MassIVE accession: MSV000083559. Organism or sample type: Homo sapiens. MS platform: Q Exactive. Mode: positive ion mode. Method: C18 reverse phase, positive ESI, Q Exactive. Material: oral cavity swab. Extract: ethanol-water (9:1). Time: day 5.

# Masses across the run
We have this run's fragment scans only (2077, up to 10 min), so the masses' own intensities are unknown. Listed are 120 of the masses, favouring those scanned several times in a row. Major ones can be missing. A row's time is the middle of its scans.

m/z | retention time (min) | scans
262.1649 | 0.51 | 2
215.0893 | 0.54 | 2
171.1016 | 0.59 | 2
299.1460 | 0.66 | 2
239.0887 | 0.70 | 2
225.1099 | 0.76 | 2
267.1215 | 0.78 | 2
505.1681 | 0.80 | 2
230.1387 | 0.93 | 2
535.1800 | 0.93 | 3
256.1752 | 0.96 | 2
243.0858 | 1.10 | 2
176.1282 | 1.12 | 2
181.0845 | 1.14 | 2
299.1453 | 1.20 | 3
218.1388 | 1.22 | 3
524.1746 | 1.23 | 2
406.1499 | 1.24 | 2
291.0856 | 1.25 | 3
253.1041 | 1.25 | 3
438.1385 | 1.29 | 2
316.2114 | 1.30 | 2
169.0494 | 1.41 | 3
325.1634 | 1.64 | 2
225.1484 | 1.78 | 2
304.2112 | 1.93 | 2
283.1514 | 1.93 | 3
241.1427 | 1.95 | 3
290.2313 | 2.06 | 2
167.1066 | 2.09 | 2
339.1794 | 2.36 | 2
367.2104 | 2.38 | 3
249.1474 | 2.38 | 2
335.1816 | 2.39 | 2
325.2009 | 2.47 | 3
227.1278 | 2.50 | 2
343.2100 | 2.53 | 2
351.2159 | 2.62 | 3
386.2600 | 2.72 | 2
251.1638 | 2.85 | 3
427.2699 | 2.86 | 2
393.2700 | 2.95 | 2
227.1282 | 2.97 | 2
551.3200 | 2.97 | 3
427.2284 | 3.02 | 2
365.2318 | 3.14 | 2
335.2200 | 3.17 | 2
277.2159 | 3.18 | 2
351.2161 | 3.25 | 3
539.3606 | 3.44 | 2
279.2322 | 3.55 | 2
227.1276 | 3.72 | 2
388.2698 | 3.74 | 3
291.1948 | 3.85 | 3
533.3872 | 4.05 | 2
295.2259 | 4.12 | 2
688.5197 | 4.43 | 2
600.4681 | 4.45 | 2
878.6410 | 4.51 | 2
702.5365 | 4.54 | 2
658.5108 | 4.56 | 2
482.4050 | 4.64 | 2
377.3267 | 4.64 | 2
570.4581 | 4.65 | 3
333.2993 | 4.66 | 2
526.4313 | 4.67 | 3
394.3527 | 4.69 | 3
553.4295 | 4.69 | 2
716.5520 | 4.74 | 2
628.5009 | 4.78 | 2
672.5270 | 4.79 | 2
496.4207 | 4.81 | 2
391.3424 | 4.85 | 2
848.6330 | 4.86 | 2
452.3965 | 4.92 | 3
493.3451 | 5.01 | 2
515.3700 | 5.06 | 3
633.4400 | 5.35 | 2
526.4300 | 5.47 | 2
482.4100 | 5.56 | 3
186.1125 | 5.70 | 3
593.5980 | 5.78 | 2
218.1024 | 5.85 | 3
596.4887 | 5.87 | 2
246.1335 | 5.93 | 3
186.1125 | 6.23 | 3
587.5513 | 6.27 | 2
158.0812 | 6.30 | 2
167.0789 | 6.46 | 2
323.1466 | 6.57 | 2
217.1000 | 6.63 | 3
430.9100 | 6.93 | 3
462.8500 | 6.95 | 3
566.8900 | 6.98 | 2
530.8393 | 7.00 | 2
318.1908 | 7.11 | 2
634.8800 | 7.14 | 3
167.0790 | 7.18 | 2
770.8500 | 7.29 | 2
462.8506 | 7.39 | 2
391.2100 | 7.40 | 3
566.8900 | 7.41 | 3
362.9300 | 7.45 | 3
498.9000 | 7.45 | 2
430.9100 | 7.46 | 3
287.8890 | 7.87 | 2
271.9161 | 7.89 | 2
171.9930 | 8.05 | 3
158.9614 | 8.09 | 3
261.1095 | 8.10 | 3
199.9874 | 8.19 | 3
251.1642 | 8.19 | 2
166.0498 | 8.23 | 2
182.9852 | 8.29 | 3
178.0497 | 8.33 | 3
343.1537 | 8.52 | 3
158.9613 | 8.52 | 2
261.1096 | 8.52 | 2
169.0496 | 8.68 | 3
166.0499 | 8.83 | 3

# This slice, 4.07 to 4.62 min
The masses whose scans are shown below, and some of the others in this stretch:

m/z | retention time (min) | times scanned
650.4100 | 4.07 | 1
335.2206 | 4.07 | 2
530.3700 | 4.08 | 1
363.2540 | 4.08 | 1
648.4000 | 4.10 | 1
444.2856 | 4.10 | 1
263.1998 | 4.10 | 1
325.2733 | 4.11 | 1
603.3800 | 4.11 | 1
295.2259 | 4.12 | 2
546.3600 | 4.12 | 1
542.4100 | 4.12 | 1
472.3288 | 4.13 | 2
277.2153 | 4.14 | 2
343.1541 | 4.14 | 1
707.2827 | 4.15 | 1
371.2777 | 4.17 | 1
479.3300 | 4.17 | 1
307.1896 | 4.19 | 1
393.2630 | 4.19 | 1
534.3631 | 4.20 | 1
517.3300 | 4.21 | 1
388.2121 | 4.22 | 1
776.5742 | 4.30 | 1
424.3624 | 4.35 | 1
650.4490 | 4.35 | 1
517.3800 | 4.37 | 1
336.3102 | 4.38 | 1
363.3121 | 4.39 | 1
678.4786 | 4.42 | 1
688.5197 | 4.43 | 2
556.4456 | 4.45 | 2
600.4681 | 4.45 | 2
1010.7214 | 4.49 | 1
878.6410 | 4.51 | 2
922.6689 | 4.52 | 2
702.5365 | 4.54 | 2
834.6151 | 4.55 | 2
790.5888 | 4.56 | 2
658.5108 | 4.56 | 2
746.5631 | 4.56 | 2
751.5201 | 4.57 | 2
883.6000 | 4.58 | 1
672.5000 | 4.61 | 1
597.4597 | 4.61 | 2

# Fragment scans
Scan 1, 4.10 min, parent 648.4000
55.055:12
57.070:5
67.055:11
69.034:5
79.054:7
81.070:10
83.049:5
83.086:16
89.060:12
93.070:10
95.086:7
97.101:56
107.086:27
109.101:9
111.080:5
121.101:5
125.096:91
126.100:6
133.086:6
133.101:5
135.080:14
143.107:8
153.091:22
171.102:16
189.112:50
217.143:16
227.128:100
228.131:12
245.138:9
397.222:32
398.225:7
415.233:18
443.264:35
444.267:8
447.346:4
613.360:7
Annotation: Small ions: 171.102 C9H15O3+, 109.101 C8H13+, 107.086 C8H11+, 97.101 C7H13+, 95.086 C7H11+, 93.070 C7H9+, 89.060 C4H9O2+, 83.086 C6H11+, 81.070 C6H9+, 79.054 C6H7+, 67.055 C5H7+, 57.070 C4H9+, 55.055 C4H7+.

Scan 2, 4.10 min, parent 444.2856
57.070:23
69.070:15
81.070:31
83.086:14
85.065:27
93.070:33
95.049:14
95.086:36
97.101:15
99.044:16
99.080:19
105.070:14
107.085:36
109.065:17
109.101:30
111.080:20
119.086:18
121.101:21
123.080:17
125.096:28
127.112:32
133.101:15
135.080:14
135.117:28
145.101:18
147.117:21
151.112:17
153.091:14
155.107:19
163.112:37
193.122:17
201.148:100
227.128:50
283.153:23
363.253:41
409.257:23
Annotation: Small ions: 163.112 C11H15O+, 155.107 C9H15O2+, 151.112 C10H15O+, 147.117 C11H15+, 145.101 C11H13+, 135.117 C10H15+, 119.086 C9H11+, 109.101 C8H13+, 109.065 C7H9O+, 107.085 C8H11+, 105.070 C8H9+, 97.101 C7H13+, 95.086 C7H11+, 93.070 C7H9+, 85.065 C5H9O+, 83.086 C6H11+, 81.070 C6H9+, 69.070 C5H9+, 57.070 C4H9+. Candidate ion formulas, none certain: C25H38N3O4+, score 0.36.

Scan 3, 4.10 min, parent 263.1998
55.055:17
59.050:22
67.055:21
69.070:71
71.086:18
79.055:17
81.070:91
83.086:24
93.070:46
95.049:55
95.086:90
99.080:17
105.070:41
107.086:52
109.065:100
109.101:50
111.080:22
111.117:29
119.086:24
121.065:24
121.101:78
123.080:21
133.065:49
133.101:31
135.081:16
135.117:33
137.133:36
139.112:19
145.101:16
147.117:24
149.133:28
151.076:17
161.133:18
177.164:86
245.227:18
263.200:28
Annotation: Composition C17H27O2+; not identified further. (p = 1.00).
Peak assignments: 263.200 = C17H27O2+ precursor | 177.164 = C13H21+ loss of C4H6O2 | 161.133 = C12H17+ | 151.076 = C9H11O2+ | 149.133 = C11H17+ | 147.117 = C11H15+ | 145.101 = C11H13+ | 139.112 = C9H15O+ | 137.133 = C10H17+ | 135.117 = C10H15+ | 133.065 = C9H9O+ | 121.065 = C8H9O+ | 119.086 = C9H11+ | 111.117 = C8H15+ | 111.080 = C7H11O+ | 109.101 = C8H13+ | 109.065 = C7H9O+ | 107.086 = C8H11+ | 105.070 = C8H9+ | 99.080 = C6H11O+ | 95.086 = C7H11+ | 95.049 = C6H7O+ | 93.070 = C7H9+ | 83.086 = C6H11+ | 81.070 = C6H9+ | 79.055 = C6H7+ | 71.086 = C5H11+ | 69.070 = C5H9+ | 67.055 = C5H7+ | 59.050 = C3H7O+ | 55.055 = C4H7+

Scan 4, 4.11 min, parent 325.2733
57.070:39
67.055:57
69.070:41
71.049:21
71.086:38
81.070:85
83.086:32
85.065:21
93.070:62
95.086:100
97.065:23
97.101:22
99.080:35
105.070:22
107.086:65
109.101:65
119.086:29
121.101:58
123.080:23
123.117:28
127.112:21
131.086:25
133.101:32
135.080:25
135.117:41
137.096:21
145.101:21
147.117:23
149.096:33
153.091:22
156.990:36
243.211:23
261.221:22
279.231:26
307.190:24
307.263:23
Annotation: Tentatively the lipid FA 18:2;O ethyl ester (C20H36O3, [M+H]+). (p = 0.54).
Peak assignments: 307.263 = C20H35O2+ loss of H2O | 279.231 = C18H31O2+ loss of C2H6O | 261.221 = C18H29O+ | 243.211 = C18H27+ | 153.091 = C9H13O2+ | 147.117 = C11H15+ | 145.101 = C11H13+ | 137.096 = C9H13O+ | 135.117 = C10H15+ | 131.086 = C10H11+ | 127.112 = C8H15O+ | 123.117 = C9H15+ | 119.086 = C9H11+ | 109.101 = C8H13+ | 107.086 = C8H11+ | 105.070 = C8H9+ | 99.080 = C6H11O+ | 97.101 = C7H13+ | 97.065 = C6H9O+ | 95.086 = C7H11+ | 93.070 = C7H9+ | 85.065 = C5H9O+ | 83.086 = C6H11+ | 81.070 = C6H9+ | 71.086 = C5H11+ | 71.049 = C4H7O+ | 69.070 = C5H9+ | 67.055 = C5H7+ | 57.070 = C4H9+

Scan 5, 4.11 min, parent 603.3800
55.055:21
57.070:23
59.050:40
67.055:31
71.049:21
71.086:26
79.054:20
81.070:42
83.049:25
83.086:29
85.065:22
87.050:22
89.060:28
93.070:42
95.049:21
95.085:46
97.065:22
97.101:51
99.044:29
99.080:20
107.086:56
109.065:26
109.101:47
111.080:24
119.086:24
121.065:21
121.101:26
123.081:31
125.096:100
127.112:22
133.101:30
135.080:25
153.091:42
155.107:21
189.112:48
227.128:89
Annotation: Small ions: 155.107 C9H15O2+, 121.065 C8H9O+, 119.086 C9H11+, 111.080 C7H11O+, 109.101 C8H13+, 109.065 C7H9O+, 107.086 C8H11+, 99.080 C6H11O+, 99.044 C5H7O2+, 97.101 C7H13+, 97.065 C6H9O+, 95.085 C7H11+, 93.070 C7H9+, 89.060 C4H9O2+, 85.065 C5H9O+, 83.086 C6H11+, 83.049 C5H7O+, 81.070 C6H9+, 79.054 C6H7+, 71.086 C5H11+, 71.049 C4H7O+, 67.055 C5H7+, 59.050 C3H7O+, 57.070 C4H9+, 55.055 C4H7+. Commonly read as 89.060 (polyethylene glycol unit), though other structures fit. Candidate ion formulas, none certain: C35H56O6P+, score 0.47.

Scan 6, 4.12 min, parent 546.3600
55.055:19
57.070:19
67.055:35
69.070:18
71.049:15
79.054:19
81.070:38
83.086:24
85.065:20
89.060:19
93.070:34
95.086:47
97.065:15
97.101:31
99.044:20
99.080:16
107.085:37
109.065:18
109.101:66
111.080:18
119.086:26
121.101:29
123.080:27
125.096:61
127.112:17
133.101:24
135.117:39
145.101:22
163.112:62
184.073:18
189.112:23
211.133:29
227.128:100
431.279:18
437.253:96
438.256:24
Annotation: Small ions: 163.112 C11H15O+, 145.101 C11H13+, 135.117 C10H15+, 119.086 C9H11+, 109.101 C8H13+, 109.065 C7H9O+, 107.085 C8H11+, 99.044 C5H7O2+, 97.101 C7H13+, 95.086 C7H11+, 93.070 C7H9+, 89.060 C4H9O2+, 85.065 C5H9O+, 83.086 C6H11+, 81.070 C6H9+, 79.054 C6H7+, 71.049 C4H7O+, 69.070 C5H9+, 67.055 C5H7+, 57.070 C4H9+, 55.055 C4H7+. Commonly read as 89.060 (polyethylene glycol unit), though other structures fit.

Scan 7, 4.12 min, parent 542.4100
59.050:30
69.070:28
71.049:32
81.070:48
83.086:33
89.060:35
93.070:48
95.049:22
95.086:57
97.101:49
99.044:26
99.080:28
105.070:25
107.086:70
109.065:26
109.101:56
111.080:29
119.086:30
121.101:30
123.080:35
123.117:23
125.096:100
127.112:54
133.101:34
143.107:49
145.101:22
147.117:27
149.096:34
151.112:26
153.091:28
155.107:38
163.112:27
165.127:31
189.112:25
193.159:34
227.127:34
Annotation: Small ions: 151.112 C10H15O+, 147.117 C11H15+, 145.101 C11H13+, 143.107 C8H15O2+, 123.117 C9H15+, 119.086 C9H11+, 111.080 C7H11O+, 109.101 C8H13+, 109.065 C7H9O+, 107.086 C8H11+, 105.070 C8H9+, 97.101 C7H13+, 95.086 C7H11+, 95.049 C6H7O+, 93.070 C7H9+, 89.060 C4H9O2+, 83.086 C6H11+, 81.070 C6H9+, 71.049 C4H7O+, 69.070 C5H9+, 59.050 C3H7O+. Commonly read as 89.060 (polyethylene glycol unit), though other structures fit.

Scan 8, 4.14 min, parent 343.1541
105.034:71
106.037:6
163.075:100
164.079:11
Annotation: Tentatively Di(propylene glycol) dibenzoate, CC(COCC(C)OC(=O)c1ccccc1)OC(=O)c1ccccc1 (C20H22O5, [M+H]+). (p = 0.61). Likely class: Benzene and substituted derivatives.
Chance of each structure for C20H22O5 [M+H]+: Di(propylene glycol) dibenzoate, CC(COCC(C)OC(=O)c1ccccc1)OC(=O)c1ccccc1, p=0.61 | 2-(2-benzoyloxypropoxy)propyl benzoate, CC(COC(=O)c1ccccc1)OCC(C)OC(=O)c1ccccc1, p=0.11 | 3-(3-benzoyloxypropoxy)propyl benzoate, O=C(OCCCOCCCOC(=O)c1ccccc1)c1ccccc1, p=0.10 | 2-(1-benzoyloxypropan-2-yloxy)propyl benzoate, CC(COC(=O)c1ccccc1)OC(C)COC(=O)c1ccccc1, p=0.09 | not listed, p=0.09
Peak assignments: 163.075 = C10H11O2+ | 105.034 = C7H5O+

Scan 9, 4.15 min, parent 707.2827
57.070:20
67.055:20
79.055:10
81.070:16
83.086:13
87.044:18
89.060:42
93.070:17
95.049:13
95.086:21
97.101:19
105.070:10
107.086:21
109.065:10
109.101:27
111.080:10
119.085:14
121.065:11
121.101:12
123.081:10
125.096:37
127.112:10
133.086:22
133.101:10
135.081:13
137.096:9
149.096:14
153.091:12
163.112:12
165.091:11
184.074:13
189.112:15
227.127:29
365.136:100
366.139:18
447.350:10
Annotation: Comes out with scan 8, and the two masses fit one molecule, C20H22O5, as [M+H]+ there and [2M+Na]+ here. From this scan alone: Small ions: 163.112 C11H15O+, 127.112 C8H15O+, 121.065 C8H9O+, 119.085 C9H11+, 109.101 C8H13+, 107.086 C8H11+, 105.070 C8H9+, 97.101 C7H13+, 95.086 C7H11+, 95.049 C6H7O+, 93.070 C7H9+, 89.060 C4H9O2+, 87.044 C4H7O2+, 83.086 C6H11+, 81.070 C6H9+, 79.055 C6H7+, 67.055 C5H7+, 57.070 C4H9+. Commonly read as 89.060 (polyethylene glycol unit), though other structures fit.

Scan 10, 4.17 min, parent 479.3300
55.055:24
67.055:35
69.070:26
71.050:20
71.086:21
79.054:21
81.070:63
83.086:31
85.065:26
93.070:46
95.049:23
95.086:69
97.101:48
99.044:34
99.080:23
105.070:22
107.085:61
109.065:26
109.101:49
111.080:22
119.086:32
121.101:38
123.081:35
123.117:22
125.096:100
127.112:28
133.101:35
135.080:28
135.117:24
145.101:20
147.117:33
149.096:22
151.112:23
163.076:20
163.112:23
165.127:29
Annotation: Small ions: 165.127 C11H17O+, 163.112 C11H15O+, 151.112 C10H15O+, 147.117 C11H15+, 145.101 C11H13+, 135.117 C10H15+, 127.112 C8H15O+, 123.117 C9H15+, 119.086 C9H11+, 109.101 C8H13+, 109.065 C7H9O+, 107.085 C8H11+, 105.070 C8H9+, 99.044 C5H7O2+, 97.101 C7H13+, 95.086 C7H11+, 95.049 C6H7O+, 93.070 C7H9+, 85.065 C5H9O+, 83.086 C6H11+, 81.070 C6H9+, 79.054 C6H7+, 71.086 C5H11+, 71.050 C4H7O+, 69.070 C5H9+, 67.055 C5H7+, 55.055 C4H7+. Candidate ion formulas, none certain: C27H47N2O3S+, score 0.43; C35H43O+, score 0.43.

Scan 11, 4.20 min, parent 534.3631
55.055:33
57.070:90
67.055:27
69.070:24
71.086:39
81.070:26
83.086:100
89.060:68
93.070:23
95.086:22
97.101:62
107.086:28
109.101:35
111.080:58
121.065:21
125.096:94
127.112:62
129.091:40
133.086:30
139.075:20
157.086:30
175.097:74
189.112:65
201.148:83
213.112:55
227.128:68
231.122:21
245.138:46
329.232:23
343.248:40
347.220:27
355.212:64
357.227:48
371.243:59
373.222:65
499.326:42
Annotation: Ion formula probably C27H52NO9+.
Peak assignments: 499.326 = C27H47O8+ loss of H2O + NH3 | 373.222 = C19H33O7+ | 371.243 = C20H35O6+ | 357.227 = C19H33O6+ | 343.248 = C19H35O5+ | 329.232 = C18H33O5+ | 245.138 = C12H21O5+ | 231.122 = C11H19O5+ | 227.128 = C12H19O4+ | 213.112 = C11H17O4+ | 201.148 = C11H21O3+ | 189.112 = C9H17O4+ | 175.097 = C8H15O4+ | 157.086 = C8H13O3+ | 139.075 = C8H11O2+ | 129.091 = C7H13O2+ | 127.112 = C8H15O+ | 121.065 = C8H9O+ | 111.080 = C7H11O+ | 109.101 = C8H13+ | 107.086 = C8H11+ | 97.101 = C7H13+ | 95.086 = C7H11+ | 93.070 = C7H9+ | 89.060 = C4H9O2+ | 83.086 = C6H11+ | 81.070 = C6H9+ | 71.086 = C5H11+ | 69.070 = C5H9+ | 67.055 = C5H7+ | 57.070 = C4H9+ | 55.055 = C4H7+

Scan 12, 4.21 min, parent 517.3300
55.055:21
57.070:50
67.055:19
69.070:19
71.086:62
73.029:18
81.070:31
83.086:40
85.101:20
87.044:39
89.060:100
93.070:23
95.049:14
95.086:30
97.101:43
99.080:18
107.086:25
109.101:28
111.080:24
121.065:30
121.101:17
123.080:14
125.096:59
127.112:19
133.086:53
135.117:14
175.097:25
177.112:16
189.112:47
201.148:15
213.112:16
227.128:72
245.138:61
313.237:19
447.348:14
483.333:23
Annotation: Small ions: 135.117 C10H15+, 121.065 C8H9O+, 109.101 C8H13+, 107.086 C8H11+, 99.080 C6H11O+, 97.101 C7H13+, 95.086 C7H11+, 93.070 C7H9+, 89.060 C4H9O2+, 87.044 C4H7O2+, 85.101 C6H13+, 83.086 C6H11+, 81.070 C6H9+, 73.029 C3H5O2+, 71.086 C5H11+, 69.070 C5H9+, 67.055 C5H7+, 57.070 C4H9+, 55.055 C4H7+. Commonly read as 89.060 (polyethylene glycol unit), though other structures fit. Candidate ion formulas, none certain: C26H49N2O6S+, score 0.20.

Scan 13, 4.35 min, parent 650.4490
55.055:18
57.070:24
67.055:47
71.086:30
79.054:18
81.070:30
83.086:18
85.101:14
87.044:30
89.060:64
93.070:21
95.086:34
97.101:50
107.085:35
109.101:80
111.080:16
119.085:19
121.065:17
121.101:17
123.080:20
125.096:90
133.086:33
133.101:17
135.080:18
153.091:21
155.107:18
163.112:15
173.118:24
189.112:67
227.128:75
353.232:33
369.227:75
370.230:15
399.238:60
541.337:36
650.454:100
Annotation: Small ions: 173.118 C9H17O3+, 163.112 C11H15O+, 155.107 C9H15O2+, 119.085 C9H11+, 109.101 C8H13+, 107.085 C8H11+, 97.101 C7H13+, 95.086 C7H11+, 93.070 C7H9+, 89.060 C4H9O2+, 87.044 C4H7O2+, 85.101 C6H13+, 83.086 C6H11+, 81.070 C6H9+, 79.054 C6H7+, 71.086 C5H11+, 67.055 C5H7+, 57.070 C4H9+, 55.055 C4H7+. Commonly read as 89.060 (polyethylene glycol unit), though other structures fit.

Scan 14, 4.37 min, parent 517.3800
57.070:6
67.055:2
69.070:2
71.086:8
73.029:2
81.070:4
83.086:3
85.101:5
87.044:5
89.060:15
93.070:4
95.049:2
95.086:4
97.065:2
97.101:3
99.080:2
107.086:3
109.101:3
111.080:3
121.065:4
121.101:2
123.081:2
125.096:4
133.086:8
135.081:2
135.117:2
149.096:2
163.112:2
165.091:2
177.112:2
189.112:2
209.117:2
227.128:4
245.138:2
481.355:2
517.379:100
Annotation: Small ions: 135.117 C10H15+, 111.080 C7H11O+, 109.101 C8H13+, 107.086 C8H11+, 97.101 C7H13+, 97.065 C6H9O+, 95.086 C7H11+, 95.049 C6H7O+, 93.070 C7H9+, 89.060 C4H9O2+, 87.044 C4H7O2+, 85.101 C6H13+, 83.086 C6H11+, 81.070 C6H9+, 73.029 C3H5O2+, 71.086 C5H11+, 69.070 C5H9+, 67.055 C5H7+, 57.070 C4H9+. Commonly read as 89.060 (polyethylene glycol unit), though other structures fit.

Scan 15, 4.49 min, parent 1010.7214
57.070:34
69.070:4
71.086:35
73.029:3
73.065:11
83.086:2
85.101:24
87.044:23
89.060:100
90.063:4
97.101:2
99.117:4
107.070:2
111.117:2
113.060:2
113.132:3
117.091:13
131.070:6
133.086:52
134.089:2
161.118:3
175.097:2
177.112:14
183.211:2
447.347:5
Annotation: C49H104NO19+; most likely C49H100O19 as [M+NH4]+. No structure assigned. (p = 0.84).
Chance of each structure for C49H100O19 [M+NH4]+: CCCCCCCCCCCCCOCCOCCOCCOCCOCCOCCOCCOCCOCCOCCOCCOCCOCCOCCOCCOCCOCCOCCO, p=0.18 | CC(C)CCCCCCCCCCOCCOCCOCCOCCOCCOCCOCCOCCOCCOCCOCCOCCOCCOCCOCCOCCOCCOCCO, p=0.05 | not listed, p=0.77
Peak assignments: 447.347 = C28H47O4+ | 177.112 = C8H17O4+ | 131.070 = C6H11O3+ | 117.091 = C6H13O2+ | 89.060 = C4H9O2+ | 87.044 = C4H7O2+ | 85.101 = C6H13+ | 73.065 = C4H9O+ | 71.086 = C5H11+ | 69.070 = C5H9+ | 57.070 = C4H9+

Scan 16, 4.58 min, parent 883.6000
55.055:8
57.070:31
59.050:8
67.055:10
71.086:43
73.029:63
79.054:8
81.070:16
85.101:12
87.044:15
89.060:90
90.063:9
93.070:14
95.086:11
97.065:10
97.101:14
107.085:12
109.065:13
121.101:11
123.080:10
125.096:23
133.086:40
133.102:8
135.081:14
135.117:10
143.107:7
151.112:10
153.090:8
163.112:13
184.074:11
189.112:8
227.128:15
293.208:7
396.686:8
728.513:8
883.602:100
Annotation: Ion formula probably C43H88NaO16+. This ion alone may not settle the call. (p = 0.73).
Peak assignments: 883.602 = C43H88NaO16+ precursor | 227.128 = C12H19O4+ | 189.112 = C9H17O4+ | 163.112 = C11H15O+ | 153.090 = C9H13O2+ | 151.112 = C10H15O+ | 143.107 = C8H15O2+ | 135.117 = C10H15+ | 109.065 = C7H9O+ | 107.085 = C8H11+ | 97.101 = C7H13+ | 97.065 = C6H9O+ | 95.086 = C7H11+ | 93.070 = C7H9+ | 89.060 = C4H9O2+ | 87.044 = C4H7O2+ | 85.101 = C6H13+ | 81.070 = C6H9+ | 79.054 = C6H7+ | 73.029 = C3H5O2+ | 71.086 = C5H11+ | 67.055 = C5H7+ | 59.050 = C3H7O+ | 57.070 = C4H9+ | 55.055 = C4H7+

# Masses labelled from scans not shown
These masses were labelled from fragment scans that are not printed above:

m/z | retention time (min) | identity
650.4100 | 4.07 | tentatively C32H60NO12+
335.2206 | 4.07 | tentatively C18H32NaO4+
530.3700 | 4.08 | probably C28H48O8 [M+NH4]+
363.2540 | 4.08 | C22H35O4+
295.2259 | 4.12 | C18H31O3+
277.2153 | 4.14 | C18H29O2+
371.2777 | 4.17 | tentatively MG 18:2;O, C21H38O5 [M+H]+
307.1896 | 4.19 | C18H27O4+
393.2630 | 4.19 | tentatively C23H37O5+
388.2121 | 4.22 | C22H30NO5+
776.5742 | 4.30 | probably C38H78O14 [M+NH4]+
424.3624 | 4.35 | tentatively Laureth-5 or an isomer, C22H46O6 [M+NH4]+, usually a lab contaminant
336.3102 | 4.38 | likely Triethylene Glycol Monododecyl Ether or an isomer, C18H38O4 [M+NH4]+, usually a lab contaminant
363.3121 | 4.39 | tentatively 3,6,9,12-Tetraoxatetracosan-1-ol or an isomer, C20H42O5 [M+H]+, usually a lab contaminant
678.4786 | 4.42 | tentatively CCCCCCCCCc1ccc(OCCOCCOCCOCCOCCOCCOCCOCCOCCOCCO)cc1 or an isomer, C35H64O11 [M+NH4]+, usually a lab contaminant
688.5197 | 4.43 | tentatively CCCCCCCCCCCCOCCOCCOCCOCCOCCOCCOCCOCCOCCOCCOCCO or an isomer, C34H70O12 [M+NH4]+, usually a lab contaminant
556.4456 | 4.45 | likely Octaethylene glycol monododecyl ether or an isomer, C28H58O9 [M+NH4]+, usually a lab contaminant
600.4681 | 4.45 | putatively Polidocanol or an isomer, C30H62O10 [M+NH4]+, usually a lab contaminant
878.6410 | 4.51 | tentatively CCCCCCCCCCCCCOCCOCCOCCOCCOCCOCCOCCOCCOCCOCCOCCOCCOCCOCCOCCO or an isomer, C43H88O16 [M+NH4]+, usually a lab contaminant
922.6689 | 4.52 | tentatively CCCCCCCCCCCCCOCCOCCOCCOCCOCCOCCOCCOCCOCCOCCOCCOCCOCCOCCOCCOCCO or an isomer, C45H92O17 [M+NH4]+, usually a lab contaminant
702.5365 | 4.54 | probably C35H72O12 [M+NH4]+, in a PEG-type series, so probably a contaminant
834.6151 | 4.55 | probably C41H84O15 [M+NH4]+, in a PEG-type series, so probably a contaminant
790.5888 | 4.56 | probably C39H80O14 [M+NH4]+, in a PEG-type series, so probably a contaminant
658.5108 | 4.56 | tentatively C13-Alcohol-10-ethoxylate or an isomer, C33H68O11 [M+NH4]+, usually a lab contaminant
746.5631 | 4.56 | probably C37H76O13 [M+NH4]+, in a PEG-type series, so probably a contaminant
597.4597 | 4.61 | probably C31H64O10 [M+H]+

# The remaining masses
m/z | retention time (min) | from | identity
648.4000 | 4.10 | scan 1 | unknown
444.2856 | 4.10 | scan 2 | unknown
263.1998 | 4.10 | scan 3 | C17H27O2+
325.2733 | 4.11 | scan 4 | tentatively FA 18:2;O ethyl ester, C20H36O3 [M+H]+
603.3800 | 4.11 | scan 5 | unknown
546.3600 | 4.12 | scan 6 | unknown
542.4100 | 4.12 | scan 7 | unknown
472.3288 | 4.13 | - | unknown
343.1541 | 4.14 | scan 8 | tentatively Di(propylene glycol) dibenzoate, C20H22O5 [M+H]+, usually a lab contaminant
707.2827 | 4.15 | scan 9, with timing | probably [2M+Na]+ of the molecule that gives 343.1541 (tentatively Di(propylene glycol) dibenzoate), usually a lab contaminant
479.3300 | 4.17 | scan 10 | unknown
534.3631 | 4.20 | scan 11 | tentatively C27H52NO9+
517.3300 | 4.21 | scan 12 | unknown
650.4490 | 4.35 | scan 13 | unknown
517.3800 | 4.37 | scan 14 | unknown
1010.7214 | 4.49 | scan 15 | probably C49H100O19 [M+NH4]+, in a PEG-type series, so probably a contaminant
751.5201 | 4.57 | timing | probably [M+Na]+ of the molecule that gives 746.5631 (C37H76O13), in a PEG-type series, so probably a contaminant
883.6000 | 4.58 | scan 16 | tentatively C43H88NaO16+
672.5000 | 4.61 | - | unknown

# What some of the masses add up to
- At 4.14 min, 2 masses probably come from one molecule, tentatively Di(propylene glycol) dibenzoate (C20H22O5), usually a lab contaminant: 343.1541 [M+H]+ and 707.2827 [2M+Na]+.
- At 4.56 min, 2 masses probably come from one molecule, C37H76O13, in a PEG-type series, so probably a contaminant: 746.5631 [M+NH4]+ and 751.5201 [M+Na]+.